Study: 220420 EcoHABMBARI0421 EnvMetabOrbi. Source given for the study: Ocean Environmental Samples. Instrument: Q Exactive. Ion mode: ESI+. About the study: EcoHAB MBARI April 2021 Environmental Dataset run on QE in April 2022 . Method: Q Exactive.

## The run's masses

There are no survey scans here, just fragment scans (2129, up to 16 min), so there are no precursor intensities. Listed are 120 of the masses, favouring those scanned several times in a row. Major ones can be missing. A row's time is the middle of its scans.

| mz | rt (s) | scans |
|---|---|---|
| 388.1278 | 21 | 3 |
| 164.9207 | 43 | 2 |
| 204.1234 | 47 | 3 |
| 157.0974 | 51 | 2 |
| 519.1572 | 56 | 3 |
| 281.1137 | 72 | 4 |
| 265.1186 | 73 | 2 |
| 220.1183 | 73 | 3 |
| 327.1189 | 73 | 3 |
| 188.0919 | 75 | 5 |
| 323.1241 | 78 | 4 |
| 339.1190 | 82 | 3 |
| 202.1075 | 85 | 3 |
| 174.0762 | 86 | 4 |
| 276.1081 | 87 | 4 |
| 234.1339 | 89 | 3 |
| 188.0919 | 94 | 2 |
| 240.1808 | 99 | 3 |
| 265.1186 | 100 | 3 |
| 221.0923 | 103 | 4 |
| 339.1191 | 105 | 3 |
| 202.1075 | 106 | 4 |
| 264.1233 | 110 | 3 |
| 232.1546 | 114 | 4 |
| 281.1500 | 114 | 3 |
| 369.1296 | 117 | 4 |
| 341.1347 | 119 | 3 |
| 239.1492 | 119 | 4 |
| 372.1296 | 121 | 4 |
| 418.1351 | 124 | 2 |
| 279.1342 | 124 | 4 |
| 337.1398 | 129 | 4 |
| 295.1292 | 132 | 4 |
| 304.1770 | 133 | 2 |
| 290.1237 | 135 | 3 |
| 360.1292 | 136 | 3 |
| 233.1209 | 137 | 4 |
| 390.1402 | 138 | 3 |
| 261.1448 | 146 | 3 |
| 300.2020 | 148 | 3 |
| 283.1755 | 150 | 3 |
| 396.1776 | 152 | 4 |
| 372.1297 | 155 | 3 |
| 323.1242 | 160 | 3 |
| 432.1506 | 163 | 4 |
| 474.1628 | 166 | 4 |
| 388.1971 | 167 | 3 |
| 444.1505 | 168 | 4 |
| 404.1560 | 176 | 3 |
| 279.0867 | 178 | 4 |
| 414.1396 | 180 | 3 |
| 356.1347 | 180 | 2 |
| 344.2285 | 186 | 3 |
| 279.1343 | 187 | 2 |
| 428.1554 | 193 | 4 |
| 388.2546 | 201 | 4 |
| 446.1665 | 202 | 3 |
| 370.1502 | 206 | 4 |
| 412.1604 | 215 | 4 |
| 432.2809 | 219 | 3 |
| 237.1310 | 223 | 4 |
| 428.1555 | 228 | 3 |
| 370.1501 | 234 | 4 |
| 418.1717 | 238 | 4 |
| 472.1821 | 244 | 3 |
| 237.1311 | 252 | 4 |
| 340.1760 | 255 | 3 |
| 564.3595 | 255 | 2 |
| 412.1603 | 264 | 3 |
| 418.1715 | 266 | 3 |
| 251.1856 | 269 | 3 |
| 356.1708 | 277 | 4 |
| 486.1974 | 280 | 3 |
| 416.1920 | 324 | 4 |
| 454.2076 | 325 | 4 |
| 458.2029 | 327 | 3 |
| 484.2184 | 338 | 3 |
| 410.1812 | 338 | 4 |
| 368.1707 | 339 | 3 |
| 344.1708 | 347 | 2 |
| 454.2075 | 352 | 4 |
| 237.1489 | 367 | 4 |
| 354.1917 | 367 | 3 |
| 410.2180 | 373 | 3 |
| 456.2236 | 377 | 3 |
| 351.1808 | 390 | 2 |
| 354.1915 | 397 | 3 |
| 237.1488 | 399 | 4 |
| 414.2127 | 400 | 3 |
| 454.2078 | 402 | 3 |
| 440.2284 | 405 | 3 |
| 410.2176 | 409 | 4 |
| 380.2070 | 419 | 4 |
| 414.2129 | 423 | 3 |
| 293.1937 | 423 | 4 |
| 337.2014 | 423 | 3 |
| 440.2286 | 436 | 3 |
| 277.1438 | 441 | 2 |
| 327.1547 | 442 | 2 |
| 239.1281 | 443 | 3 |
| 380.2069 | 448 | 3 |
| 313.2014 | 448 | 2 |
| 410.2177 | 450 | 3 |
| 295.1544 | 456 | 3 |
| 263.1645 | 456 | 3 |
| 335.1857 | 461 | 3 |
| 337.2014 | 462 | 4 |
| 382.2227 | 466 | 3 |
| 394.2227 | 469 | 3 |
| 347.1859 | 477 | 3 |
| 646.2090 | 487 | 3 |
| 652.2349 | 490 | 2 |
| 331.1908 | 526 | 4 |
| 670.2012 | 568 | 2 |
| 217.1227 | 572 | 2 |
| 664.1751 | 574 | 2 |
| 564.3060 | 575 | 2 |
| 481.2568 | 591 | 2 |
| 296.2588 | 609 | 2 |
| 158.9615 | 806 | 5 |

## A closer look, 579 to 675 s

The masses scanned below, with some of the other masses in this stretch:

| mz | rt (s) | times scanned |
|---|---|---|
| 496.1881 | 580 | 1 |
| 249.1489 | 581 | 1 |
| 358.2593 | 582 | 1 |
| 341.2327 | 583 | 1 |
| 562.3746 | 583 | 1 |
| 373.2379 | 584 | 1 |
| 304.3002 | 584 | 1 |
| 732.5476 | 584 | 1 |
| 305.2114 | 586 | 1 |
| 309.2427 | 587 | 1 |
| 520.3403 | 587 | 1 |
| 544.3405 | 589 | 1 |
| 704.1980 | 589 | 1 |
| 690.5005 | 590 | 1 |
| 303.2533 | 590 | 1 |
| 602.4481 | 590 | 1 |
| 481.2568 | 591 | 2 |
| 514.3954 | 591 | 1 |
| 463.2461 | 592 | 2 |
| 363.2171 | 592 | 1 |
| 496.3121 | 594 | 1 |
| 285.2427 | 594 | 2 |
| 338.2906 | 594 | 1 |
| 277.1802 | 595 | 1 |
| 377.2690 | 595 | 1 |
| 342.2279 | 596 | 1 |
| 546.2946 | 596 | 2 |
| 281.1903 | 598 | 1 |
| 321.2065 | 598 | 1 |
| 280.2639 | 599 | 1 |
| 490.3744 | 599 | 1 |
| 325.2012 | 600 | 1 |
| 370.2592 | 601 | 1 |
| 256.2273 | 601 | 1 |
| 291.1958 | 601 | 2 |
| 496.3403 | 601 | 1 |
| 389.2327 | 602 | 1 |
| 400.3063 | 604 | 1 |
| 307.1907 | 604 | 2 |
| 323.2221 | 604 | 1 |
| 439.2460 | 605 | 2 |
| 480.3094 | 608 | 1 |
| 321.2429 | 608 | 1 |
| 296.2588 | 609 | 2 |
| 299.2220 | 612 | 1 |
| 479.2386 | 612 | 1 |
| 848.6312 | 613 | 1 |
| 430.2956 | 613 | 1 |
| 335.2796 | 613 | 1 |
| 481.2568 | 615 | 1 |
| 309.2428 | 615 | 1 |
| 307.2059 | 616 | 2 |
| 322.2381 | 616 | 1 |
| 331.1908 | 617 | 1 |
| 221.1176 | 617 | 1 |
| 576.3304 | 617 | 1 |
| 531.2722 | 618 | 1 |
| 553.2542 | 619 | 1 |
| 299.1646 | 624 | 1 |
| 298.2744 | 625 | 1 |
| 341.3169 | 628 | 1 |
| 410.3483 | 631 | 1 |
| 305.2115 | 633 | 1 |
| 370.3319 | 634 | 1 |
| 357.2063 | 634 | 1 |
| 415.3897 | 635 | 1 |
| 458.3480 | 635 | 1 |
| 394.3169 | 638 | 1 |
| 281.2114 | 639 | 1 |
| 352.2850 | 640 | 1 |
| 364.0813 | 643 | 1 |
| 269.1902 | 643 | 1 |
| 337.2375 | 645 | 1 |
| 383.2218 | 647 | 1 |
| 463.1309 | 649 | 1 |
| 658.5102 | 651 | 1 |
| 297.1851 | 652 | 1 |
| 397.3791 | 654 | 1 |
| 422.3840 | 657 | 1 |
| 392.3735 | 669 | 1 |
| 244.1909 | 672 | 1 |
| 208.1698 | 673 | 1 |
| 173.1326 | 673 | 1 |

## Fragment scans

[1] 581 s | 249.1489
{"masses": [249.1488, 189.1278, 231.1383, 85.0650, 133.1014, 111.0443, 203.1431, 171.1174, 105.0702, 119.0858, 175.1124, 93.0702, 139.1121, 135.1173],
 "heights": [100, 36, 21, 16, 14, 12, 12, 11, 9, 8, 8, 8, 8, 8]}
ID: Composition C15H21O3+; not identified further. (p = 1.00).
Assigned peaks: m/z 85.0650 C5H9O+ loss of C10H12O2; m/z 93.0702 C7H9+ loss of C8H12O3; m/z 105.0702 C8H9+ loss of C7H12O3; m/z 111.0443 C6H7O2+ loss of C9H14O; m/z 119.0858 C9H11+ loss of C6H10O3; m/z 133.1014 C10H13+ loss of C5H8O3; m/z 135.1173 C10H15+ loss of C5H6O3; m/z 139.1121 C9H15O+ loss of C6H6O2; m/z 171.1174 C13H15+ loss of C2H6O3; m/z 175.1124 C12H15O+ loss of C3H6O2; m/z 189.1278 C13H17O+ loss of C2H4O2; m/z 203.1431 C14H19O+ loss of CH2O2; m/z 231.1383 C15H19O2+ loss of H2O; m/z 249.1488 C15H21O3+ precursor

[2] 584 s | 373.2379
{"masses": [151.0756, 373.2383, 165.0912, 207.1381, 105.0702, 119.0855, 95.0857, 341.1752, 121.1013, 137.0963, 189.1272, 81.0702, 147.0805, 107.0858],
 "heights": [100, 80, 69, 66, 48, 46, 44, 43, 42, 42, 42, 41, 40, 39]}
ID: Composition C23H33O4+; not identified further. (p = 0.99).
Assigned peaks: m/z 81.0702 C6H9+; m/z 95.0857 C7H11+; m/z 105.0702 C8H9+; m/z 107.0858 C8H11+; m/z 119.0855 C9H11+; m/z 121.1013 C9H13+; m/z 137.0963 C9H13O+; m/z 147.0805 C10H11O+; m/z 151.0756 C9H11O2+; m/z 165.0912 C10H13O2+; m/z 189.1272 C13H17O+ loss of C10H16O3; m/z 207.1381 C13H19O2+ loss of C10H14O2; m/z 373.2383 C23H33O4+ precursor

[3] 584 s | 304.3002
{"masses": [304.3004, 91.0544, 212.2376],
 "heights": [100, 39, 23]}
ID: Composition C21H38N+; not identified further. (p = 1.00). Class: Benzene and substituted derivatives.
Assigned peaks: m/z 91.0544 C7H7+; m/z 212.2376 C14H30N+ loss of C7H8; m/z 304.3004 C21H38N+ precursor

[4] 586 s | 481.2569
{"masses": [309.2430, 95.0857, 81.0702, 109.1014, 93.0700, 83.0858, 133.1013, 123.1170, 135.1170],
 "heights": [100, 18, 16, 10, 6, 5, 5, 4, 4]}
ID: Lipid LPG 16:2 (C22H41O9P, [M+H]+); chains and positions are not fixed. (p = 0.91).
Assigned peaks: m/z 81.0702 C6H9+; m/z 83.0858 C6H11+; m/z 93.0700 C7H9+; m/z 95.0857 C7H11+; m/z 109.1014 C8H13+; m/z 123.1170 C9H15+; m/z 133.1013 C10H13+; m/z 135.1170 C10H15+; m/z 309.2430 C19H33O3+ loss of C3H9O6P

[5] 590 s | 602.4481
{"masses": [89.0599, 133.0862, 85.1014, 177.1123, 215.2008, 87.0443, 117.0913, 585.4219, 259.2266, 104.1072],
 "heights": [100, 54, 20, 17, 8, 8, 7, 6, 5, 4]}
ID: Level 3: related to the [M+NH4]+ ion of Polidocanol, CCCCCCCCCCCCOCCOCCOCCOCCOCCOCCOCCOCCOCCO, with +O -CH2 (+1.9793 Da). Likely C29H60O11, observed as [M+NH4]+. The link is tentative.
Assigned peaks: m/z 85.1014 C6H13+; m/z 87.0443 C4H7O2+; m/z 89.0599 C4H9O2+; m/z 117.0913 C6H13O2+; m/z 133.0862 C6H13O3+; m/z 177.1123 C8H17O4+; m/z 215.2008 C13H27O2+; m/z 259.2266 C15H31O3+; m/z 585.4219 C29H61O11+ loss of NH3

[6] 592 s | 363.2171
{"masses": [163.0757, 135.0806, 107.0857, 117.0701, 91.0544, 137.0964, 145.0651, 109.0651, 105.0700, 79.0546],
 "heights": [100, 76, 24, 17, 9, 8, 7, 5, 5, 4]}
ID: Ion C21H31O5+, likely [M+H]+ of C21H30O5; structure open. (p = 0.86).
Assigned peaks: m/z 79.0546 C6H7+; m/z 91.0544 C7H7+; m/z 105.0700 C8H9+; m/z 107.0857 C8H11+; m/z 109.0651 C7H9O+; m/z 117.0701 C9H9+; m/z 135.0806 C9H11O+; m/z 137.0964 C9H13O+; m/z 145.0651 C10H9O+; m/z 163.0757 C10H11O2+

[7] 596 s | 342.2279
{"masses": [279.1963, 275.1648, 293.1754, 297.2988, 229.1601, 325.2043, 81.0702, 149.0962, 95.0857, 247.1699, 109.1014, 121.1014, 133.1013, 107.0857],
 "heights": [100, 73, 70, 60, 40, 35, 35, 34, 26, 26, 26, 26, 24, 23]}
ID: Ion C18H32NO5+, likely [M+NH4]+ of C18H28O5; structure open. (p = 0.97).
Assigned peaks: m/z 81.0702 C6H9+; m/z 95.0857 C7H11+; m/z 107.0857 C8H11+; m/z 109.1014 C8H13+; m/z 121.1014 C9H13+; m/z 133.1013 C10H13+; m/z 149.0962 C10H13O+ loss of C8H19NO4; m/z 229.1601 C16H21O+; m/z 247.1699 C16H23O2+; m/z 275.1648 C17H23O3+; m/z 279.1963 C17H27O3+ loss of CH5NO2; m/z 293.1754 C17H25O4+

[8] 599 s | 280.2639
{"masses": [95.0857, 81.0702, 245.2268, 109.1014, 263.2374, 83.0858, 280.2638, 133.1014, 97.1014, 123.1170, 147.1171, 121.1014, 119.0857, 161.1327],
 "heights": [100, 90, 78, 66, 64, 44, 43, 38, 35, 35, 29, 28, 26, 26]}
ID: Composition C18H34NO+; not identified further. (p = 0.99). Class: Fatty Acyls.
Assigned peaks: m/z 81.0702 C6H9+ loss of C12H25NO; m/z 83.0858 C6H11+ loss of C12H23NO; m/z 95.0857 C7H11+ loss of C11H23NO; m/z 97.1014 C7H13+ loss of C11H21NO; m/z 109.1014 C8H13+ loss of C10H21NO; m/z 119.0857 C9H11+; m/z 121.1014 C9H13+ loss of C9H21NO; m/z 123.1170 C9H15+ loss of C9H19NO; m/z 133.1014 C10H13+; m/z 147.1171 C11H15+; m/z 245.2268 C18H29+ loss of H2O + NH3; m/z 263.2374 C18H31O+ loss of NH3; m/z 280.2638 C18H34NO+ precursor

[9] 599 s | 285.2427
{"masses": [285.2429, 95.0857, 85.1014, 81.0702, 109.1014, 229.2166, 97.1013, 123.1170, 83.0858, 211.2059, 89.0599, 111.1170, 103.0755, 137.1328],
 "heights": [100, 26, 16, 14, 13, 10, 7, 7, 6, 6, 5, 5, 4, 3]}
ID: Composition C17H33O3+; not identified further. (p = 1.00).
Assigned peaks: m/z 81.0702 C6H9+; m/z 83.0858 C6H11+; m/z 85.1014 C6H13+; m/z 95.0857 C7H11+ loss of C10H22O3; m/z 97.1013 C7H13+ loss of C10H20O3; m/z 103.0755 C5H11O2+ loss of C12H22O; m/z 109.1014 C8H13+ loss of C9H20O3; m/z 111.1170 C8H15+ loss of C9H18O3; m/z 123.1170 C9H15+ loss of C8H18O3; m/z 137.1328 C10H17+ loss of C7H16O3; m/z 211.2059 C14H27O+ loss of C3H6O2; m/z 229.2166 C14H29O2+ loss of C3H4O; m/z 285.2429 C17H33O3+ precursor

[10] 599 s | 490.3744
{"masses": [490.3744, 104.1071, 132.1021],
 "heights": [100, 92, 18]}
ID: Composition C26H52NO7+; not identified further. (p = 0.99).
Assigned peaks: m/z 104.1071 C5H14NO+; m/z 132.1021 C6H14NO2+; m/z 490.3744 C26H52NO7+ precursor

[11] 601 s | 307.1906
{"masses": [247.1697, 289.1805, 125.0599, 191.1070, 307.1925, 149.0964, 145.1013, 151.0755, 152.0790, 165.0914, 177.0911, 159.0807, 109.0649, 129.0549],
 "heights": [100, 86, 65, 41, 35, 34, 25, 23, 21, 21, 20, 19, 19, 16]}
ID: Composition C18H27O4+; not identified further. (p = 0.99).
Assigned peaks: m/z 109.0649 C7H9O+ loss of C11H18O3; m/z 125.0599 C7H9O2+ loss of C11H18O2; m/z 129.0549 C6H9O3+ loss of C12H18O; m/z 145.1013 C11H13+ loss of C7H14O4; m/z 149.0964 C10H13O+ loss of C8H14O3; m/z 151.0755 C9H11O2+ loss of C9H16O2; m/z 159.0807 C11H11O+ loss of C7H16O3; m/z 165.0914 C10H13O2+ loss of C8H14O2; m/z 177.0911 C11H13O2+ loss of C7H14O2; m/z 191.1070 C12H15O2+ loss of C6H12O2; m/z 247.1697 C16H23O2+ loss of C2H4O2; m/z 289.1805 C18H25O3+ loss of H2O; m/z 307.1925 C18H27O4+ precursor

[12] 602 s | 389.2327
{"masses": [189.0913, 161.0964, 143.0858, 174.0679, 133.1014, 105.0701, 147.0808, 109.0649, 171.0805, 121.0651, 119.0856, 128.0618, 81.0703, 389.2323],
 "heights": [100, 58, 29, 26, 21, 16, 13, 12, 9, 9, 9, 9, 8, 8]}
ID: Composition C23H33O5+; not identified further. (p = 0.99).
Assigned peaks: m/z 81.0703 C6H9+; m/z 105.0701 C8H9+; m/z 109.0649 C7H9O+; m/z 119.0856 C9H11+; m/z 121.0651 C8H9O+; m/z 133.1014 C10H13+; m/z 143.0858 C11H11+; m/z 147.0808 C10H11O+; m/z 161.0964 C11H13O+; m/z 171.0805 C12H11O+; m/z 174.0679 C11H10O2+•; m/z 189.0913 C12H13O2+; m/z 389.2323 C23H33O5+ precursor

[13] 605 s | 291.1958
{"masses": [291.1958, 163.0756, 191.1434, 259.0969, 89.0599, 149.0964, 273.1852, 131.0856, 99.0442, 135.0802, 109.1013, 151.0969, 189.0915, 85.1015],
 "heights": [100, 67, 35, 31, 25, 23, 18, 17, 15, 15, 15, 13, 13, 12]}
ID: Composition C18H27O3+; not identified further. (p = 1.00).
Assigned peaks: m/z 85.1015 C6H13+; m/z 99.0442 C5H7O2+ loss of C13H20O; m/z 109.1013 C8H13+ loss of C10H14O3; m/z 131.0856 C10H11+ loss of C8H16O3; m/z 135.0802 C9H11O+ loss of C9H16O2; m/z 149.0964 C10H13O+ loss of C8H14O2; m/z 163.0756 C10H11O2+ loss of C8H16O; m/z 189.0915 C12H13O2+ loss of C6H14O; m/z 191.1434 C13H19O+ loss of C5H8O2; m/z 273.1852 C18H25O2+ loss of H2O; m/z 291.1958 C18H27O3+ precursor

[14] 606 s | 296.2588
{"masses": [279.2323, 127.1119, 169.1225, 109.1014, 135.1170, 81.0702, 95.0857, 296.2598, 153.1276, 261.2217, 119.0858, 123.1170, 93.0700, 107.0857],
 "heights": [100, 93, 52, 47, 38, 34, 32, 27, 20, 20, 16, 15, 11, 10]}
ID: Composition C18H34NO2+; not identified further. (p = 0.98).
Assigned peaks: m/z 81.0702 C6H9+; m/z 93.0700 C7H9+; m/z 95.0857 C7H11+; m/z 107.0857 C8H11+ loss of C10H23NO2; m/z 109.1014 C8H13+ loss of C10H21NO2; m/z 119.0858 C9H11+; m/z 123.1170 C9H15+ loss of C9H19NO2; m/z 127.1119 C8H15O+ loss of C10H19NO; m/z 135.1170 C10H15+ loss of C8H19NO2; m/z 153.1276 C10H17O+ loss of C8H17NO; m/z 169.1225 C10H17O2+ loss of C8H17N; m/z 261.2217 C18H29O+ loss of H2O + NH3; m/z 279.2323 C18H31O2+ loss of NH3; m/z 296.2598 C18H34NO2+ precursor

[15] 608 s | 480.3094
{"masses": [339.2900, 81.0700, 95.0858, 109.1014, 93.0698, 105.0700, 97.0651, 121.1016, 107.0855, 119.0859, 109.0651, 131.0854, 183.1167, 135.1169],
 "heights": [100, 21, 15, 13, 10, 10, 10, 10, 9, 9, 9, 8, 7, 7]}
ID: Fragments are those of a lysophosphatidylethanolamine. Mass fits LPE 18:1, C23H46NO7P, as [M+H]+.
Assigned peaks: m/z 81.0700 C6H9+; m/z 93.0698 C7H9+; m/z 95.0858 C7H11+; m/z 97.0651 C6H9O+; m/z 105.0700 C8H9+; m/z 107.0855 C8H11+; m/z 109.0651 C7H9O+; m/z 109.1014 C8H13+; m/z 119.0859 C9H11+; m/z 121.1016 C9H13+; m/z 131.0854 C10H11+; m/z 135.1169 C10H15+; m/z 183.1167 C14H15+; m/z 339.2900 C21H39O3+ loss of C2H8NO4P

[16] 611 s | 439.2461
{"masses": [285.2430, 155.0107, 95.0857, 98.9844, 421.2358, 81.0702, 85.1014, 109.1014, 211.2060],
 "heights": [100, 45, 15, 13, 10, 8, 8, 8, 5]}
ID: Composition C20H40O8P+; not identified further. (p = 0.97). Class: Glycerophospholipids.
Assigned peaks: m/z 81.0702 C6H9+; m/z 85.1014 C6H13+; m/z 95.0857 C7H11+; m/z 98.9844 H4O4P+; m/z 109.1014 C8H13+; m/z 155.0107 C3H8O5P+; m/z 211.2060 C14H27O+; m/z 285.2430 C17H33O3+ loss of C3H7O5P; m/z 421.2358 C20H38O7P+ loss of H2O

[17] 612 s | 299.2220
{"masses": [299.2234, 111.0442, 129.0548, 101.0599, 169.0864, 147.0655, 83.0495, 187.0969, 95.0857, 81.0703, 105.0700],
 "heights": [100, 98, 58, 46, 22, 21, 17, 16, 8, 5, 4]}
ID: Composition C17H31O4+; not identified further. (p = 0.97). Class: Fatty Acyls.
Assigned peaks: m/z 81.0703 C6H9+; m/z 83.0495 C5H7O+; m/z 95.0857 C7H11+; m/z 101.0599 C5H9O2+ loss of C12H22O2; m/z 105.0700 C8H9+; m/z 111.0442 C6H7O2+ loss of C11H24O2; m/z 129.0548 C6H9O3+ loss of C11H22O; m/z 147.0655 C6H11O4+ loss of C11H20; m/z 169.0864 C9H13O3+ loss of C8H18O; m/z 187.0969 C9H15O4+ loss of C8H16; m/z 299.2234 C17H31O4+ precursor

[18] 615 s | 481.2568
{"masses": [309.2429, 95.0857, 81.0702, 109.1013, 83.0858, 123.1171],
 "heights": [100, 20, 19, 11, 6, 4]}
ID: Lipid LPG 16:2 (C22H41O9P, [M+H]+); chains and positions are not fixed. (p = 0.91).
Assigned peaks: m/z 81.0702 C6H9+; m/z 83.0858 C6H11+; m/z 95.0857 C7H11+; m/z 109.1013 C8H13+; m/z 123.1171 C9H15+; m/z 309.2429 C19H33O3+ loss of C3H9O6P

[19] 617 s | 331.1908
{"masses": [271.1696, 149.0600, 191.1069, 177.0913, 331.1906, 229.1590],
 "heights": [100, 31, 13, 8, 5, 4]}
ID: Ion C20H27O4+, likely [M+H]+ of C20H26O4; structure open. (p = 0.84).
Assigned peaks: m/z 149.0600 C9H9O2+ loss of C11H18O2; m/z 177.0913 C11H13O2+ loss of C9H14O2; m/z 191.1069 C12H15O2+ loss of C8H12O2; m/z 229.1590 C16H21O+ loss of C4H6O3; m/z 271.1696 C18H23O2+ loss of C2H4O2; m/z 331.1906 C20H27O4+ precursor

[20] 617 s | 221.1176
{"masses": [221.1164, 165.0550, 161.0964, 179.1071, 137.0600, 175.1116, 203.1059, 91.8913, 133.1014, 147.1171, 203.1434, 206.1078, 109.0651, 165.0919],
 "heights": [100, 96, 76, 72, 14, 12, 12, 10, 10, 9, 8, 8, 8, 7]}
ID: Composition C13H17O3+; not identified further. (p = 1.00).
Assigned peaks: m/z 109.0651 C7H9O+ loss of C6H8O2; m/z 133.1014 C10H13+ loss of C3H4O3; m/z 137.0600 C8H9O2+ loss of C5H8O; m/z 147.1171 C11H15+ loss of C2H2O3; m/z 161.0964 C11H13O+ loss of C2H4O2; m/z 165.0550 C9H9O3+ loss of C4H8; m/z 165.0919 C10H13O2+ loss of C3H4O; m/z 175.1116 C12H15O+ loss of CH2O2; m/z 179.1071 C11H15O2+ loss of C2H2O; m/z 221.1164 C13H17O3+ precursor

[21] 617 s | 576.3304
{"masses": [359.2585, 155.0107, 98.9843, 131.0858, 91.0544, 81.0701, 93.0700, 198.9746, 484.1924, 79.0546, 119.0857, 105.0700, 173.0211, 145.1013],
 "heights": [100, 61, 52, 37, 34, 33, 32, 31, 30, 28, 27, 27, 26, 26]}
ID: Tentative formulas, best first: C28H51NO9P+, score 0.74. If right, neutral C28H50NO9P, [M+H]+. Assuming C28H51NO9P+: fragment formulas: 359.2585 C23H35O3+, 173.0211 C3H10O6P+, 155.0107 C3H8O5P+, 145.1013 C11H13+, 131.0858 C10H11+, 119.0857 C9H11+, 105.0700 C8H9+, 98.9843 H4O4P+, 93.0700 C7H9+, 91.0544 C7H7+, 81.0701 C6H9+, 79.0546 C6H7+.

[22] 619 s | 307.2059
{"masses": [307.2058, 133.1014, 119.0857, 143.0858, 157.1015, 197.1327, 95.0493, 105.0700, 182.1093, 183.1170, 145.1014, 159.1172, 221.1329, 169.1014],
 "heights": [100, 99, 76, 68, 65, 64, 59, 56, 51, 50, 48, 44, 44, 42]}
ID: Ion formula probably C22H27O+. (p = 0.81).
Assigned peaks: m/z 95.0493 C6H7O+; m/z 105.0700 C8H9+; m/z 119.0857 C9H11+ loss of C13H16O; m/z 133.1014 C10H13+ loss of C12H14O; m/z 143.0858 C11H11+ loss of C11H16O; m/z 145.1014 C11H13+ loss of C11H14O; m/z 157.1015 C12H13+ loss of C10H14O; m/z 159.1172 C12H15+ loss of C10H12O; m/z 169.1014 C13H13+ loss of C9H14O; m/z 182.1093 C14H14+•; m/z 183.1170 C14H15+ loss of C8H12O; m/z 197.1327 C15H17+ loss of C7H10O; m/z 221.1329 C17H17+ loss of C5H10O; m/z 307.2058 C22H27O+ precursor

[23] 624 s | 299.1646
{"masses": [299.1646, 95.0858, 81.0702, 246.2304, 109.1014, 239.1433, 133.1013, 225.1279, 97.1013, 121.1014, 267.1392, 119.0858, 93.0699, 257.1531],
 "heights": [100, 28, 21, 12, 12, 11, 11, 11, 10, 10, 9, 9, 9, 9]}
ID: Ion formula probably C19H23O3+. (p = 0.89).
Assigned peaks: m/z 81.0702 C6H9+; m/z 93.0699 C7H9+; m/z 95.0858 C7H11+; m/z 97.1013 C7H13+; m/z 109.1014 C8H13+ loss of C11H10O3; m/z 119.0858 C9H11+ loss of C10H12O3; m/z 121.1014 C9H13+ loss of C10H10O3; m/z 133.1013 C10H13+ loss of C9H10O3; m/z 225.1279 C16H17O+ loss of C3H6O2; m/z 239.1433 C17H19O+ loss of C2H4O2; m/z 257.1531 C17H21O2+ loss of C2H2O; m/z 267.1392 C18H19O2+ loss of CH4O; m/z 299.1646 C19H23O3+ precursor

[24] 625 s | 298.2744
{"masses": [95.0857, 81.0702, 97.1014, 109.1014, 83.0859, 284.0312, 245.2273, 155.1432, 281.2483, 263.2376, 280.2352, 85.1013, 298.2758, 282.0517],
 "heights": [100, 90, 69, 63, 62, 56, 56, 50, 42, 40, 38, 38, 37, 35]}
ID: Composition C18H36NO2+; not identified further. (p = 1.00). Class: Fatty Acyls.
Assigned peaks: m/z 81.0702 C6H9+; m/z 83.0859 C6H11+; m/z 85.1013 C6H13+; m/z 95.0857 C7H11+; m/z 97.1014 C7H13+; m/z 109.1014 C8H13+ loss of C10H23NO2; m/z 155.1432 C10H19O+ loss of C8H17NO; m/z 245.2273 C18H29+ loss of 2 H2O + NH3; m/z 263.2376 C18H31O+ loss of H2O + NH3; m/z 281.2483 C18H33O2+ loss of NH3; m/z 298.2758 C18H36NO2+ precursor

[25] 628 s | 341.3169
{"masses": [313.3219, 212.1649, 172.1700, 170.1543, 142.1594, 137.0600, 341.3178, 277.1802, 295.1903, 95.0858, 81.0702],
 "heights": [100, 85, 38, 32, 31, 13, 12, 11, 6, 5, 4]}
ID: Ion C20H41N2O2+, likely [M+H]+ of C20H40N2O2; structure open. (p = 0.96).
Assigned peaks: m/z 81.0702 C6H9+; m/z 95.0858 C7H11+; m/z 137.0600 C8H9O2+; m/z 142.1594 C9H20N+ loss of C11H21NO2; m/z 170.1543 C10H20NO+ loss of C10H21NO; m/z 172.1700 C10H22NO+ loss of C10H19NO; m/z 212.1649 C12H22NO2+ loss of C8H19N; m/z 313.3219 C19H41N2O+ loss of CO; m/z 341.3178 C20H41N2O2+ precursor

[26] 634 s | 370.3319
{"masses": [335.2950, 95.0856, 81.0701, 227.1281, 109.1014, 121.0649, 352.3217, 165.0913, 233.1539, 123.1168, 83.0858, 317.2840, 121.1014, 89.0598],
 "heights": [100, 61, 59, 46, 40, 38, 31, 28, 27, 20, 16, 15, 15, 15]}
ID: Composition C22H44NO3+; not identified further. (p = 0.99).
Assigned peaks: m/z 81.0701 C6H9+; m/z 83.0858 C6H11+; m/z 95.0856 C7H11+; m/z 109.1014 C8H13+; m/z 121.0649 C8H9O+; m/z 121.1014 C9H13+; m/z 123.1168 C9H15+; m/z 165.0913 C10H13O2+; m/z 317.2840 C22H37O+ loss of 2 H2O + NH3; m/z 335.2950 C22H39O2+ loss of H2O + NH3; m/z 352.3217 C22H42NO2+ loss of H2O

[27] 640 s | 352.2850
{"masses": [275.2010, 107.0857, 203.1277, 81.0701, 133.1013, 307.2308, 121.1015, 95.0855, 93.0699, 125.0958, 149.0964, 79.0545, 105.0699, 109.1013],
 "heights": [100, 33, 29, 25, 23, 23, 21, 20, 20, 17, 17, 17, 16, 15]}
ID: Composition C21H38NO3+; not identified further. (p = 1.00).
Assigned peaks: m/z 79.0545 C6H7+; m/z 81.0701 C6H9+; m/z 93.0699 C7H9+; m/z 95.0855 C7H11+; m/z 105.0699 C8H9+; m/z 107.0857 C8H11+; m/z 109.1013 C8H13+; m/z 121.1015 C9H13+; m/z 125.0958 C8H13O+; m/z 133.1013 C10H13+; m/z 149.0964 C10H13O+; m/z 275.2010 C18H27O2+

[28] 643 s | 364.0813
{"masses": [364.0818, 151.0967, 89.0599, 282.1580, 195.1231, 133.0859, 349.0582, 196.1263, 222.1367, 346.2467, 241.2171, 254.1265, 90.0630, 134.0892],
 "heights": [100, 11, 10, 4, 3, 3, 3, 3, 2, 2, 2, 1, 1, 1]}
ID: By mass alone: 151.0967 C6H15O4+, 133.0859 C6H13O3+, 89.0599 C4H9O2+. Possible markers: 133.0859 (polyethylene glycol unit), 89.0599 (polyethylene glycol unit).

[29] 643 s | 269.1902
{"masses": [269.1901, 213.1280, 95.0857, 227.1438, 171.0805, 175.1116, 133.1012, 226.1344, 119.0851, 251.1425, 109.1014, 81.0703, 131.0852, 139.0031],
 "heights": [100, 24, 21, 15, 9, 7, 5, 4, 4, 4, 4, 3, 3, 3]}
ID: Composition C19H25O+; not identified further. A better scan would help confirm this. (p = 0.98).
Assigned peaks: m/z 81.0703 C6H9+ loss of C13H16O; m/z 95.0857 C7H11+ loss of C12H14O; m/z 109.1014 C8H13+ loss of C11H12O; m/z 119.0851 C9H11+ loss of C10H14O; m/z 131.0852 C10H11+ loss of C9H14O; m/z 133.1012 C10H13+ loss of C9H12O; m/z 171.0805 C12H11O+ loss of C7H14; m/z 175.1116 C12H15O+ loss of C7H10; m/z 213.1280 C15H17O+ loss of C4H8; m/z 227.1438 C16H19O+ loss of C3H6; m/z 269.1901 C19H25O+ precursor

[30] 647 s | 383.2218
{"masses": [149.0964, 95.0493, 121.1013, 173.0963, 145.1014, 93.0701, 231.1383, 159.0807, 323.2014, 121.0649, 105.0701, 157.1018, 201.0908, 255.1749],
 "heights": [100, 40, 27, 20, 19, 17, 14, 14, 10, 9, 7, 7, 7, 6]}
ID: Composition C24H31O4+; not identified further. (p = 0.94).
Assigned peaks: m/z 93.0701 C7H9+; m/z 95.0493 C6H7O+; m/z 105.0701 C8H9+; m/z 121.0649 C8H9O+; m/z 121.1013 C9H13+; m/z 145.1014 C11H13+; m/z 149.0964 C10H13O+; m/z 157.1018 C12H13+; m/z 159.0807 C11H11O+; m/z 173.0963 C12H13O+; m/z 201.0908 C13H13O2+ loss of C11H18O2; m/z 231.1383 C15H19O2+ loss of C9H12O2; m/z 255.1749 C18H23O+ loss of C6H8O3; m/z 323.2014 C22H27O2+ loss of C2H4O2

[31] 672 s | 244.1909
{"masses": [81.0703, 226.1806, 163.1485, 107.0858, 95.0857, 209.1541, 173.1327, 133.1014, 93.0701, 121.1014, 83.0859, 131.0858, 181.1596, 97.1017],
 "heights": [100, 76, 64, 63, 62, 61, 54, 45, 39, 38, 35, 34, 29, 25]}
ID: Composition C13H26NO3+; not identified further. A better scan would help confirm this. (p = 0.97).
Assigned peaks: m/z 81.0703 C6H9+ loss of C7H17NO3; m/z 83.0859 C6H11+ loss of C7H15NO3; m/z 93.0701 C7H9+; m/z 95.0857 C7H11+ loss of C6H15NO3; m/z 97.1017 C7H13+ loss of C6H13NO3; m/z 107.0858 C8H11+; m/z 121.1014 C9H13+; m/z 131.0858 C10H11+; m/z 133.1014 C10H13+; m/z 163.1485 C12H19+; m/z 173.1327 C13H17+; m/z 181.1596 C12H21O+ loss of CH5NO2; m/z 209.1541 C13H21O2+ loss of H2O + NH3; m/z 226.1806 C13H24NO2+ loss of H2O
Possible structures for C13H25NO3 [M+H]+ (probability): 13-amino-13-oxotridecanoic acid, NC(=O)CCCCCCCCCCCC(=O)O (in silico) (0.12); none of these (0.88)

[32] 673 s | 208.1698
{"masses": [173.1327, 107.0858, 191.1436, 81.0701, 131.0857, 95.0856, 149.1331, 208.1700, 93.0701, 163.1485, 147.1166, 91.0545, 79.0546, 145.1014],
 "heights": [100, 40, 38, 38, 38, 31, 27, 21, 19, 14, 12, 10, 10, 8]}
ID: Composition C13H22NO+; not identified further. (p = 0.99).
Assigned peaks: m/z 79.0546 C6H7+ loss of C7H15NO; m/z 81.0701 C6H9+ loss of C7H13NO; m/z 91.0545 C7H7+ loss of C6H15NO; m/z 93.0701 C7H9+ loss of C6H13NO; m/z 95.0856 C7H11+ loss of C6H11NO; m/z 107.0858 C8H11+ loss of C5H11NO; m/z 131.0857 C10H11+; m/z 145.1014 C11H13+; m/z 147.1166 C11H15+ loss of C2H7NO; m/z 149.1331 C11H17+ loss of C2H5NO; m/z 163.1485 C12H19+ loss of CH3NO; m/z 173.1327 C13H17+ loss of H2O + NH3; m/z 191.1436 C13H19O+ loss of NH3; m/z 208.1700 C13H22NO+ precursor

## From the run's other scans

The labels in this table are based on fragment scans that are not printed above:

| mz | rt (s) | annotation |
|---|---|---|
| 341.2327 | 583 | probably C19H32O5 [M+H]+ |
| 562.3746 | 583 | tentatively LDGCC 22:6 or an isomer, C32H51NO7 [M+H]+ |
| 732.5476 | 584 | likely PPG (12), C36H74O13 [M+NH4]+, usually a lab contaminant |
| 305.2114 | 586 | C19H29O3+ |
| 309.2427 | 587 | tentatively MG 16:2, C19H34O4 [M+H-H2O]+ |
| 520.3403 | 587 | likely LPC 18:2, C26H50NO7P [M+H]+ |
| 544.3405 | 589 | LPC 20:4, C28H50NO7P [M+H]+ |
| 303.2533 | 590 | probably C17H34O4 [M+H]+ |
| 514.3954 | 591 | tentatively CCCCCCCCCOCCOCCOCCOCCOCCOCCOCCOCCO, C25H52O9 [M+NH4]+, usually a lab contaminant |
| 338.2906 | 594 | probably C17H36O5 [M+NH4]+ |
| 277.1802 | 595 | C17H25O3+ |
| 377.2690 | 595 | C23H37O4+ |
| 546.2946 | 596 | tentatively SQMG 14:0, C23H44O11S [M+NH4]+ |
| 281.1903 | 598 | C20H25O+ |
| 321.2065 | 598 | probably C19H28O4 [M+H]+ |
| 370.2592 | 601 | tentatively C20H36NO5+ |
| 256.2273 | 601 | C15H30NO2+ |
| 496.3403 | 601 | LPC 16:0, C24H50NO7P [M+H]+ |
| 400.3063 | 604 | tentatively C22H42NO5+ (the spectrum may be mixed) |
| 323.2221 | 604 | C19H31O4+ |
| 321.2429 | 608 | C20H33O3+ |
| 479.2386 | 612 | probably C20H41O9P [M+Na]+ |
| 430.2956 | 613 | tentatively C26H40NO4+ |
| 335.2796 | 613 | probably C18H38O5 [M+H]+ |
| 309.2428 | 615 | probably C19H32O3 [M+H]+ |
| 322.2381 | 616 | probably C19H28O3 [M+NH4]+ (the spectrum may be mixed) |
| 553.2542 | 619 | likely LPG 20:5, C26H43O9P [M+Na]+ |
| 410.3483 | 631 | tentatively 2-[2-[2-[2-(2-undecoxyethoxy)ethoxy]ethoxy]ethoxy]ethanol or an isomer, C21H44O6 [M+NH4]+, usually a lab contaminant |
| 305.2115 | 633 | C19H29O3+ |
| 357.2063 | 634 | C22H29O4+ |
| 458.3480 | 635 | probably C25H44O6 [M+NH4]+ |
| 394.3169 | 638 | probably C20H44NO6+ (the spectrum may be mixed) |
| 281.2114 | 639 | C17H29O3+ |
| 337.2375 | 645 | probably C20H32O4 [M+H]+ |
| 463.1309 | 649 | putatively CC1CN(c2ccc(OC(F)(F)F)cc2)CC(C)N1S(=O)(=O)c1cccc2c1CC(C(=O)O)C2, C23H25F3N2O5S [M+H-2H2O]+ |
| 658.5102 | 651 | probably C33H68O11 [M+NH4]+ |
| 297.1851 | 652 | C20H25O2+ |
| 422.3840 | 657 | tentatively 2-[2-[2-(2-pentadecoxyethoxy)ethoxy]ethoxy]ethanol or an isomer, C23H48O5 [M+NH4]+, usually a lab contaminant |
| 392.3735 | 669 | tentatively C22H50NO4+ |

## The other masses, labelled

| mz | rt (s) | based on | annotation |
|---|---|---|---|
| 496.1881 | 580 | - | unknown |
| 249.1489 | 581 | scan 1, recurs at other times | C15H21O3+ (perhaps background, or a peak's tail) |
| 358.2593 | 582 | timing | probably [M+NH4]+ of the molecule that gives 341.2327 (C19H32O5) |
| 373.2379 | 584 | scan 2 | C23H33O4+ |
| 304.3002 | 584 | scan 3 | C21H38N+ |
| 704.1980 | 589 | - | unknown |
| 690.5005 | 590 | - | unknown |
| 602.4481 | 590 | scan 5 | probably C29H60O11 [M+NH4]+ |
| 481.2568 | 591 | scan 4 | LPG 16:2, C22H41O9P [M+H]+ |
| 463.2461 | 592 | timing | probably [M+H-H2O]+ of the molecule that gives 481.2568 (LPG 16:2) |
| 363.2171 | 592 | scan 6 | probably C21H30O5 [M+H]+ |
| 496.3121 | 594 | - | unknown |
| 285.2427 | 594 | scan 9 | C17H33O3+ |
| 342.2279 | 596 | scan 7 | probably C18H28O5 [M+NH4]+ |
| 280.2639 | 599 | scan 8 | C18H34NO+ |
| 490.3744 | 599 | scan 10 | C26H52NO7+ |
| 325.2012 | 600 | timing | probably [M+H]+ of the molecule that gives 342.2279 (C18H28O5) |
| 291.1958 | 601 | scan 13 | C18H27O3+ |
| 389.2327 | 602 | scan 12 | C23H33O5+ |
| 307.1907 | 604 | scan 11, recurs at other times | C18H27O4+ (perhaps background, or a peak's tail) |
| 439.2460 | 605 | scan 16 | C20H40O8P+ |
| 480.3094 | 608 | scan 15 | LPE 18:1, C23H46NO7P [M+H]+ |
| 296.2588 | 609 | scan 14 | C18H34NO2+ |
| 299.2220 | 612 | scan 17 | C17H31O4+ |
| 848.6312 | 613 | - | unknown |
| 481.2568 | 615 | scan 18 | LPG 16:2, C22H41O9P [M+H]+ |
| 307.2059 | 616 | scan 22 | tentatively C22H27O+ |
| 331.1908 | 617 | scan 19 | probably C20H26O4 [M+H]+ |
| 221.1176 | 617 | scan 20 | C13H17O3+ |
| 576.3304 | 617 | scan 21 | unknown |
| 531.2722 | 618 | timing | probably [M+H]+ of the molecule that gives 553.2542 (likely LPG 20:5) |
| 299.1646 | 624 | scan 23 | tentatively C19H23O3+ |
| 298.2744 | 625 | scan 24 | C18H36NO2+ |
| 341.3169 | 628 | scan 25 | probably C20H40N2O2 [M+H]+ |
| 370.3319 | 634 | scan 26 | C22H44NO3+ |
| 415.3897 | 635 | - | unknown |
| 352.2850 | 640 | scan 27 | C21H38NO3+ |
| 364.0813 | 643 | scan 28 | unknown |
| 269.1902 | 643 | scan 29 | probably C19H25O+ |
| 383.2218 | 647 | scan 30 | C24H31O4+ |
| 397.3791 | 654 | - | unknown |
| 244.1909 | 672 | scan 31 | probably C13H26NO3+ |
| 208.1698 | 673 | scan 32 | C13H22NO+ |
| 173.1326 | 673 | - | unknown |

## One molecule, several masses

- At 583 s, 2 masses probably come from one molecule, C19H32O5: 341.2327 [M+H]+ and 358.2593 [M+NH4]+.
- At 591 s, 2 masses probably come from one molecule, LPG 16:2 (C22H41O9P): 481.2568 [M+H]+ and 463.2461 [M+H-H2O]+.
- At 596 s, 2 masses probably come from one molecule, C18H28O5: 342.2279 [M+NH4]+ and 325.2012 [M+H]+.
- At 619 s, 2 masses probably come from one molecule, likely LPG 20:5 (C26H43O9P): 553.2542 [M+Na]+ and 531.2722 [M+H]+.